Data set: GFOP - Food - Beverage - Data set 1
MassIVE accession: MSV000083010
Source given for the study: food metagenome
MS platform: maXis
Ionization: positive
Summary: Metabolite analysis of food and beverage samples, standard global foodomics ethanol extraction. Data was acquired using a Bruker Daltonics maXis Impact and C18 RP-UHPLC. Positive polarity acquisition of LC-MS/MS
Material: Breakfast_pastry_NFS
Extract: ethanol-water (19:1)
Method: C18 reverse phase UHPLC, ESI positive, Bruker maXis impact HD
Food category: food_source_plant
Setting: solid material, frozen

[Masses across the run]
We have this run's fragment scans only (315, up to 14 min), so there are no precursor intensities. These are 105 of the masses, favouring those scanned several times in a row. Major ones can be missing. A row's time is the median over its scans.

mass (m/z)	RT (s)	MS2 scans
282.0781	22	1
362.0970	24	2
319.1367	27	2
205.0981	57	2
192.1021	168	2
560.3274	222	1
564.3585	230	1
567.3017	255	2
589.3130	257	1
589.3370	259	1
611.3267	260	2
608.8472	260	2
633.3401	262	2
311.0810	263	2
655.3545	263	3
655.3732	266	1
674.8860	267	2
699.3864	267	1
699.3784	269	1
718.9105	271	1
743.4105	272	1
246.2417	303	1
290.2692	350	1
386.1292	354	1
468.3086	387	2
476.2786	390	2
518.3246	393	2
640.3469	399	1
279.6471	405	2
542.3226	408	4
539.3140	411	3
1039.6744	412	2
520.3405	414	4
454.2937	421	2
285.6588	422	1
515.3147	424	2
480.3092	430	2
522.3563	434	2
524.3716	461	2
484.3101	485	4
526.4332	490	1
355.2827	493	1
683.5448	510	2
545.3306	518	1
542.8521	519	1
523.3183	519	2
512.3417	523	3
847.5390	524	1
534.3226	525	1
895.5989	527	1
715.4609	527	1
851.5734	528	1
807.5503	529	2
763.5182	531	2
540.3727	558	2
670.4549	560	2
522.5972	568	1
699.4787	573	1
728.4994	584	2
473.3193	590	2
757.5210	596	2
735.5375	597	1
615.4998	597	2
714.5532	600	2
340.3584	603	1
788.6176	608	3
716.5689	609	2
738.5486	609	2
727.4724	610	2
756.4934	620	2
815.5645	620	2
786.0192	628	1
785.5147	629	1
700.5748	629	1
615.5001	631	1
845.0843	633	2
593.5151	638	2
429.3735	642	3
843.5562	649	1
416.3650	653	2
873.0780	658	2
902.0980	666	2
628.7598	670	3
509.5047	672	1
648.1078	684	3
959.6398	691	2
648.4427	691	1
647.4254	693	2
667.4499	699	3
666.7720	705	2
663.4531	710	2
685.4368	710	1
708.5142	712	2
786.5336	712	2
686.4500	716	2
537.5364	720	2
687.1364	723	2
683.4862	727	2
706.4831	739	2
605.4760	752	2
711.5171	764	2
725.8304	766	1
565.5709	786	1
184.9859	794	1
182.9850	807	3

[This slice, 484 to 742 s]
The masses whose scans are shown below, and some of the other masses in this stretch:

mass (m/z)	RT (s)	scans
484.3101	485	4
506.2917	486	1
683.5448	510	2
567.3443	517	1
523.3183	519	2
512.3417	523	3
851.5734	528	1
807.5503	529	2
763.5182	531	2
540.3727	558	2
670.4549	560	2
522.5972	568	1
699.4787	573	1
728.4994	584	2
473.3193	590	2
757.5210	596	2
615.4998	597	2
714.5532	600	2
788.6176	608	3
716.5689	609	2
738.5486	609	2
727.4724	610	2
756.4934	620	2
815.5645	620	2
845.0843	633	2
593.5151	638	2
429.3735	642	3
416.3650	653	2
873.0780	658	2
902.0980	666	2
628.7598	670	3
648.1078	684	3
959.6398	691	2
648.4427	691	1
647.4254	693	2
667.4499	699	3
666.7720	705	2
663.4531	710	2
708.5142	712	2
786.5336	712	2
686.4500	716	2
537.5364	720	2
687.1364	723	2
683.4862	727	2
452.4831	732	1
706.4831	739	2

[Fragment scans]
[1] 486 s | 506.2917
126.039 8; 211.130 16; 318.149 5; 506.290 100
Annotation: Best ion formula, uncertain: C26H45NNaO5S+. Another ion of the same compound would help confirm this. (p = 0.70).
Fragment ions:
  211.130 C10H20NaO3+
  318.149 C16H25NNaO2S+
  506.290 C26H45NNaO5S+ (precursor)

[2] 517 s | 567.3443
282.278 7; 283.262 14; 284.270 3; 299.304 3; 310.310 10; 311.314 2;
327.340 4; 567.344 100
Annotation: Candidate ion formulas, none certain: C33H47N2O6+ 0.22. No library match.

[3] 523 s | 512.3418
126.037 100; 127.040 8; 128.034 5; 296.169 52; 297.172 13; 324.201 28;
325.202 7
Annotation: Candidate ion formulas, none certain: C28H50NO5S+ 0.58. Top candidate: [M+H]+ of C28H49NO5S. Under C28H50NO5S+: assigned ions: 324.201 C18H30NO2S+, 296.169 C16H26NO2S+, 128.034 C5H6NO3+, 126.037 C6H8NS+. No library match.

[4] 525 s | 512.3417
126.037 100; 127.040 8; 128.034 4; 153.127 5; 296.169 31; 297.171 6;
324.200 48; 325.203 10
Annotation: Candidate ion formulas, none certain: C28H50NO5S+ 0.65. Top candidate: [M+H]+ of C28H49NO5S. Under C28H50NO5S+: fragments: 324.200 C18H30NO2S+, 296.169 C16H26NO2S+, 153.127 C10H17O+, 128.034 C5H6NO3+, 126.037 C6H8NS+. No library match.

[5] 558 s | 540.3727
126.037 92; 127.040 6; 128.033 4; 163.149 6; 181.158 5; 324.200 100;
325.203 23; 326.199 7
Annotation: Candidate ion formulas, none certain: C30H54NO5S+ 0.82. Top candidate: [M+H]+ of C30H53NO5S. Under C30H54NO5S+: fragment formulas: 326.199 C14H32NO5S+, 324.200 C18H30NO2S+, 181.158 C12H21O+, 163.149 C12H19+, 126.037 C6H8NS+. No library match.

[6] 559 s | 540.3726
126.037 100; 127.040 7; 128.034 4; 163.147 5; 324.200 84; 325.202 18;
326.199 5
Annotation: Candidate ion formulas, none certain: C30H54NO5S+ 0.45. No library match.

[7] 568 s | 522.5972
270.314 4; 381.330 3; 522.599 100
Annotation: Best ion formula, uncertain: C36H76N+. This scan alone may not settle the call.

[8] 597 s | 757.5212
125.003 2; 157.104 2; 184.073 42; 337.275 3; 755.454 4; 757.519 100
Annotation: Best ion formula, uncertain: C41H75NO9P+. The selected precursor is its M+1 isotope peak. (p = 0.61)

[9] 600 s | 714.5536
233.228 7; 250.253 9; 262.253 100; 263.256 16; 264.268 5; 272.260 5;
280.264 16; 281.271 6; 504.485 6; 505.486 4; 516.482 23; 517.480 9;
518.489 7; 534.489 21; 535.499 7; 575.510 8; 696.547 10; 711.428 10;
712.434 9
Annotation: Tentatively the lipid HexCer 34:2;O3 (C40H75NO9, [M+H]+). (p = 0.53).
Fragment ions:
  250.253 C17H32N+
  262.253 C18H32N+
  264.268 C18H34N+
  280.264 C18H34NO+
  534.489 C34H64NO3+

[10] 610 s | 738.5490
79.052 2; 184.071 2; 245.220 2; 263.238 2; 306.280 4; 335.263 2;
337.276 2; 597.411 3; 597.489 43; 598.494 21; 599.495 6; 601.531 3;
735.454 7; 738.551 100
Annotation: Probably HexCer 34:1;O3, C40H77NO9, as [M+Na]+. Another ion of the same compound would help confirm this. (p = 0.76).
Fragment ions:
  263.238 C18H31O+
  306.280 C20H36NO+
  597.489 C39H65O4+
  738.551 C40H77NNaO9+ (precursor)

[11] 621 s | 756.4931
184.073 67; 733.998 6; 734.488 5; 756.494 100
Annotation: Tentatively the lipid PC 36:8 (C44H72NO8P, [M+H-H2O]+). This scan alone may not settle the call. (p = 0.63).
Fragment ions:
  184.073 C5H15NO4P+
  756.494 C44H71NO7P+ (precursor)

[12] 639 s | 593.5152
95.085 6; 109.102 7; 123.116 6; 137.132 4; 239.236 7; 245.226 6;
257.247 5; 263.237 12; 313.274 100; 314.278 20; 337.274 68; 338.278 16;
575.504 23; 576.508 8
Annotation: Best ion formula, uncertain: C37H69O5+.
Fragment ions:
  95.085 C7H11+
  109.102 C8H13+
  137.132 C10H17+
  239.236 C16H31O+
  245.226 C18H29+
  257.247 C16H33O2+
  263.237 C18H31O+
  313.274 C19H37O3+
  337.274 C21H37O3+
  575.504 C37H67O4+

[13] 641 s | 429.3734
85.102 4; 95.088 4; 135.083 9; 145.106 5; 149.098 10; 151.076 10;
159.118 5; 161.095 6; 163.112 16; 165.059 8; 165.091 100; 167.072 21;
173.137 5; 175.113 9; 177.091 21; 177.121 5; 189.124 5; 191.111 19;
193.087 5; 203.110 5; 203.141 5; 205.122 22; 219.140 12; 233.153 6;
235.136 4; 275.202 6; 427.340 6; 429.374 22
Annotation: Best ion formula, uncertain: C29H49O2+. (p = 0.58).
Fragment ions:
  85.102 C6H13+
  151.076 C9H11O2+
  159.118 C12H15+
  161.095 C11H13O+
  163.112 C11H15O+
  165.091 C10H13O2+
  175.113 C12H15O+
  177.091 C11H13O2+
  205.122 C13H17O2+
  233.153 C15H21O2+
  275.202 C18H27O2+
  429.374 C29H49O2+ (precursor)

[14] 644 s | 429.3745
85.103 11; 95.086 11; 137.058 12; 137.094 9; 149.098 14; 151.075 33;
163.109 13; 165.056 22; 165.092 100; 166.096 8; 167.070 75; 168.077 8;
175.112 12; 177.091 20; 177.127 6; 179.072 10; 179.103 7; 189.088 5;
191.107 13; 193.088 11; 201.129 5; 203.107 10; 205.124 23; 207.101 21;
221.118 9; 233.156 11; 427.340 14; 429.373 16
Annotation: Composition C29H49O2+; not identified further. This scan alone may not settle the call.

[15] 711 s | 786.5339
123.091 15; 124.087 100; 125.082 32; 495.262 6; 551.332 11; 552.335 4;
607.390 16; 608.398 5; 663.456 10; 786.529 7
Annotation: Small ions: 125.082 C5H9N4+, 123.091 C7H11N2+. No formula scored well. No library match.

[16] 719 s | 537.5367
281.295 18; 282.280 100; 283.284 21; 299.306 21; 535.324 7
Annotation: Tentatively N-[2-(hexadecanoylamino)ethyl]hexadecanamide, CCCCCCCCCCCCCCCC(=O)NCCNC(=O)CCCCCCCCCCCCCCC or a related isomer (C34H68N2O2, [M+H]+). (p = 0.68). Likely class: Fatty Acyls.
Fragment ions:
  281.295 C18H37N2+
  282.280 C18H36NO+
  299.306 C18H39N2O+

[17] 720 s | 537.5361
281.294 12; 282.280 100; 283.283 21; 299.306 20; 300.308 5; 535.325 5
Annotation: Tentatively N-[2-(hexadecanoylamino)ethyl]hexadecanamide, CCCCCCCCCCCCCCCC(=O)NCCNC(=O)CCCCCCCCCCCCCCC or a related isomer (C34H68N2O2, [M+H]+). (p = 0.68).
Fragment ions:
  281.294 C18H37N2+
  282.280 C18H36NO+
  299.306 C18H39N2O+

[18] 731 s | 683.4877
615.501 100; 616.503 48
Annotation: Best ion formula, uncertain: C40H68NaO7+. Another ion of the same compound would help confirm this. (p = 0.51).
Fragment ions:
  615.501 C39H67O5+

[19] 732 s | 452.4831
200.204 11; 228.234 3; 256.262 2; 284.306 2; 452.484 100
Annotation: Best ion formula, uncertain: C30H62NO+.

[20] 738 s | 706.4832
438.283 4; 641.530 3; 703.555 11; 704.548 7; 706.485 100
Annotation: Best ion formula, uncertain: C37H71NO9P+. The selected precursor is its M+2 isotope peak.

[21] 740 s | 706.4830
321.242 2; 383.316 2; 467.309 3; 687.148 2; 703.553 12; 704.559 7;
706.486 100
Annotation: Best ion formula, uncertain: C37H71NO9P+. The selected precursor is its M+2 isotope peak.

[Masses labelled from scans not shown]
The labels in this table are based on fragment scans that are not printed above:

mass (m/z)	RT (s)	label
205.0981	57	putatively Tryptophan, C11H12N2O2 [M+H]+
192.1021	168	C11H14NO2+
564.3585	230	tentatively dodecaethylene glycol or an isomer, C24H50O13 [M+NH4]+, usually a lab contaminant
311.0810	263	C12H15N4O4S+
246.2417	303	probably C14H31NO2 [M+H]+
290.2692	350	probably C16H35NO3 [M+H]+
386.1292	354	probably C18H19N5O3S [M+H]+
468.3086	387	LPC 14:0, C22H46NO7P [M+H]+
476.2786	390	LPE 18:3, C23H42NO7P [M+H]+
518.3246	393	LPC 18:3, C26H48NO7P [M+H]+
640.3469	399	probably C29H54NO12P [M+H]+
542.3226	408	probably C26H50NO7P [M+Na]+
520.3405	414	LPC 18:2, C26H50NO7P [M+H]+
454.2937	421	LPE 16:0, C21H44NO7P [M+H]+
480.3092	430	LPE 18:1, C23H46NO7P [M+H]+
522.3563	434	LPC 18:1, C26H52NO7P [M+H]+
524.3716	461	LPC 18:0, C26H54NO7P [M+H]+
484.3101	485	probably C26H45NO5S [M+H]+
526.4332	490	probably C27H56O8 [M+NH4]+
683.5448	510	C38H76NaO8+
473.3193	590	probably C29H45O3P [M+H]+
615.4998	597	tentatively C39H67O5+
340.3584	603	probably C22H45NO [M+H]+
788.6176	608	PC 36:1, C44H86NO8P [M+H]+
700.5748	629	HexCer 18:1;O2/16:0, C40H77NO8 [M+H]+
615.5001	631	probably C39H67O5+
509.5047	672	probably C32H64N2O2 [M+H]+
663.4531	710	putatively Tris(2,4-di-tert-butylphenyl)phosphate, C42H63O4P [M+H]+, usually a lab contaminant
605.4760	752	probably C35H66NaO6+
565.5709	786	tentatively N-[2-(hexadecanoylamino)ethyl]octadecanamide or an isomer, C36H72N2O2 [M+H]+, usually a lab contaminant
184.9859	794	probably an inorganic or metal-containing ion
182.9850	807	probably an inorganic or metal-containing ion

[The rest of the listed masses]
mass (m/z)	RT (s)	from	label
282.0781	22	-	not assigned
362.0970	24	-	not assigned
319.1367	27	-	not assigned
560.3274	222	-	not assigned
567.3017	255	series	probably a PEG-type polymer or detergent, one of a series 44.026 Da apart in neutral mass
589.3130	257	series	probably a PEG-type polymer or detergent, one of a series 44.026 Da apart in neutral mass
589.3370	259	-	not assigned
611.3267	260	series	probably a PEG-type polymer or detergent, one of a series 44.026 Da apart in neutral mass
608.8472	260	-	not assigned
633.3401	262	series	probably a PEG-type polymer or detergent, one of a series 44.026 Da apart in neutral mass
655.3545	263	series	probably a PEG-type polymer or detergent, one of a series 44.026 Da apart in neutral mass
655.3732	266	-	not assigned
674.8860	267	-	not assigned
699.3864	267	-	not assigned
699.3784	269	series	probably a PEG-type polymer or detergent, one of a series 44.026 Da apart in neutral mass
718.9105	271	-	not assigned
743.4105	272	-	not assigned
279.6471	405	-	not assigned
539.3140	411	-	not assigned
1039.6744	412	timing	probably [2M+H]+ of the molecule that gives 520.3405 (LPC 18:2)
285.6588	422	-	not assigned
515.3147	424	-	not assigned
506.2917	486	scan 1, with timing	probably [M+Na]+ of the molecule that gives 484.3101 (C26H45NO5S)
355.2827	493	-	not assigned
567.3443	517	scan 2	not assigned
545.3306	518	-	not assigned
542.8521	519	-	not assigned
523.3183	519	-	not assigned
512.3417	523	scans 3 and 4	not assigned
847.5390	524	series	probably a PEG-type polymer or detergent, one of a series 44.026 Da apart in neutral mass
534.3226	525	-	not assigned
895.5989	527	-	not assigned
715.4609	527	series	probably a PEG-type polymer or detergent, one of a series 44.026 Da apart in neutral mass
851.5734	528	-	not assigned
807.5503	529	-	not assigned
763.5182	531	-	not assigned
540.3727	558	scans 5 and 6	not assigned
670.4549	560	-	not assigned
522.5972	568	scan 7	tentatively C36H76N+
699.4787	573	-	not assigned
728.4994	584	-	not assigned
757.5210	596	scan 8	perhaps an isotope peak of C41H75NO9P+
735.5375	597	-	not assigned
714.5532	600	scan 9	tentatively HexCer 34:2;O3, C40H75NO9 [M+H]+
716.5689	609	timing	probably [M+H]+ of the molecule that gives 738.5486 (likely HexCer 34:1;O3)
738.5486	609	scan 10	likely HexCer 34:1;O3, C40H77NO9 [M+Na]+
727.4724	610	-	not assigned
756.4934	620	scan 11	tentatively PC 36:8, C44H72NO8P [M+H-H2O]+
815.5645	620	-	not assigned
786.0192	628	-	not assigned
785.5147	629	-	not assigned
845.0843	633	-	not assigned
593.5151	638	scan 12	tentatively C37H69O5+
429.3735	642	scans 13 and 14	tentatively C29H49O2+
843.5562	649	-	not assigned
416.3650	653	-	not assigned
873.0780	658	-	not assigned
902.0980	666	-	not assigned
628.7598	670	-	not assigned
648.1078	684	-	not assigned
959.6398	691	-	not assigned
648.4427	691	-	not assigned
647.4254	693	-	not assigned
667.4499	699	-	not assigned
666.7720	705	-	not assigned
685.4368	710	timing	probably [M+Na]+ of the molecule that gives 663.4531 (putatively Tris(2,4-di-tert-butylphenyl)phosphate), usually a lab contaminant
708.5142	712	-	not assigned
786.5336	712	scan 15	not assigned
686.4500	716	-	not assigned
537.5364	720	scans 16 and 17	tentatively N-[2-(hexadecanoylamino)ethyl]hexadecanamide or an isomer, C34H68N2O2 [M+H]+, usually a lab contaminant
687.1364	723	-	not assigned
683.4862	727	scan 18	tentatively C40H68NaO7+
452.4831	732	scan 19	tentatively C30H62NO+
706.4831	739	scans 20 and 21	perhaps an isotope peak of C37H71NO9P+
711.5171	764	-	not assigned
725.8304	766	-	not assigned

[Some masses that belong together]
- At 414 s, 2 masses probably come from one molecule, LPC 18:2 (C26H50NO7P): 520.3405 [M+H]+ and 1039.6744 [2M+H]+.
- At 485 s, 2 masses probably come from one molecule, C26H45NO5S: 484.3101 [M+H]+ and 506.2917 [M+Na]+.
- At 609 s, 2 masses probably come from one molecule, likely HexCer 34:1;O3 (C40H77NO9): 738.5486 [M+Na]+ and 716.5689 [M+H]+.
- At 710 s, 2 masses probably come from one molecule, putatively Tris(2,4-di-tert-butylphenyl)phosphate (C42H63O4P), usually a lab contaminant: 663.4531 [M+H]+ and 685.4368 [M+Na]+.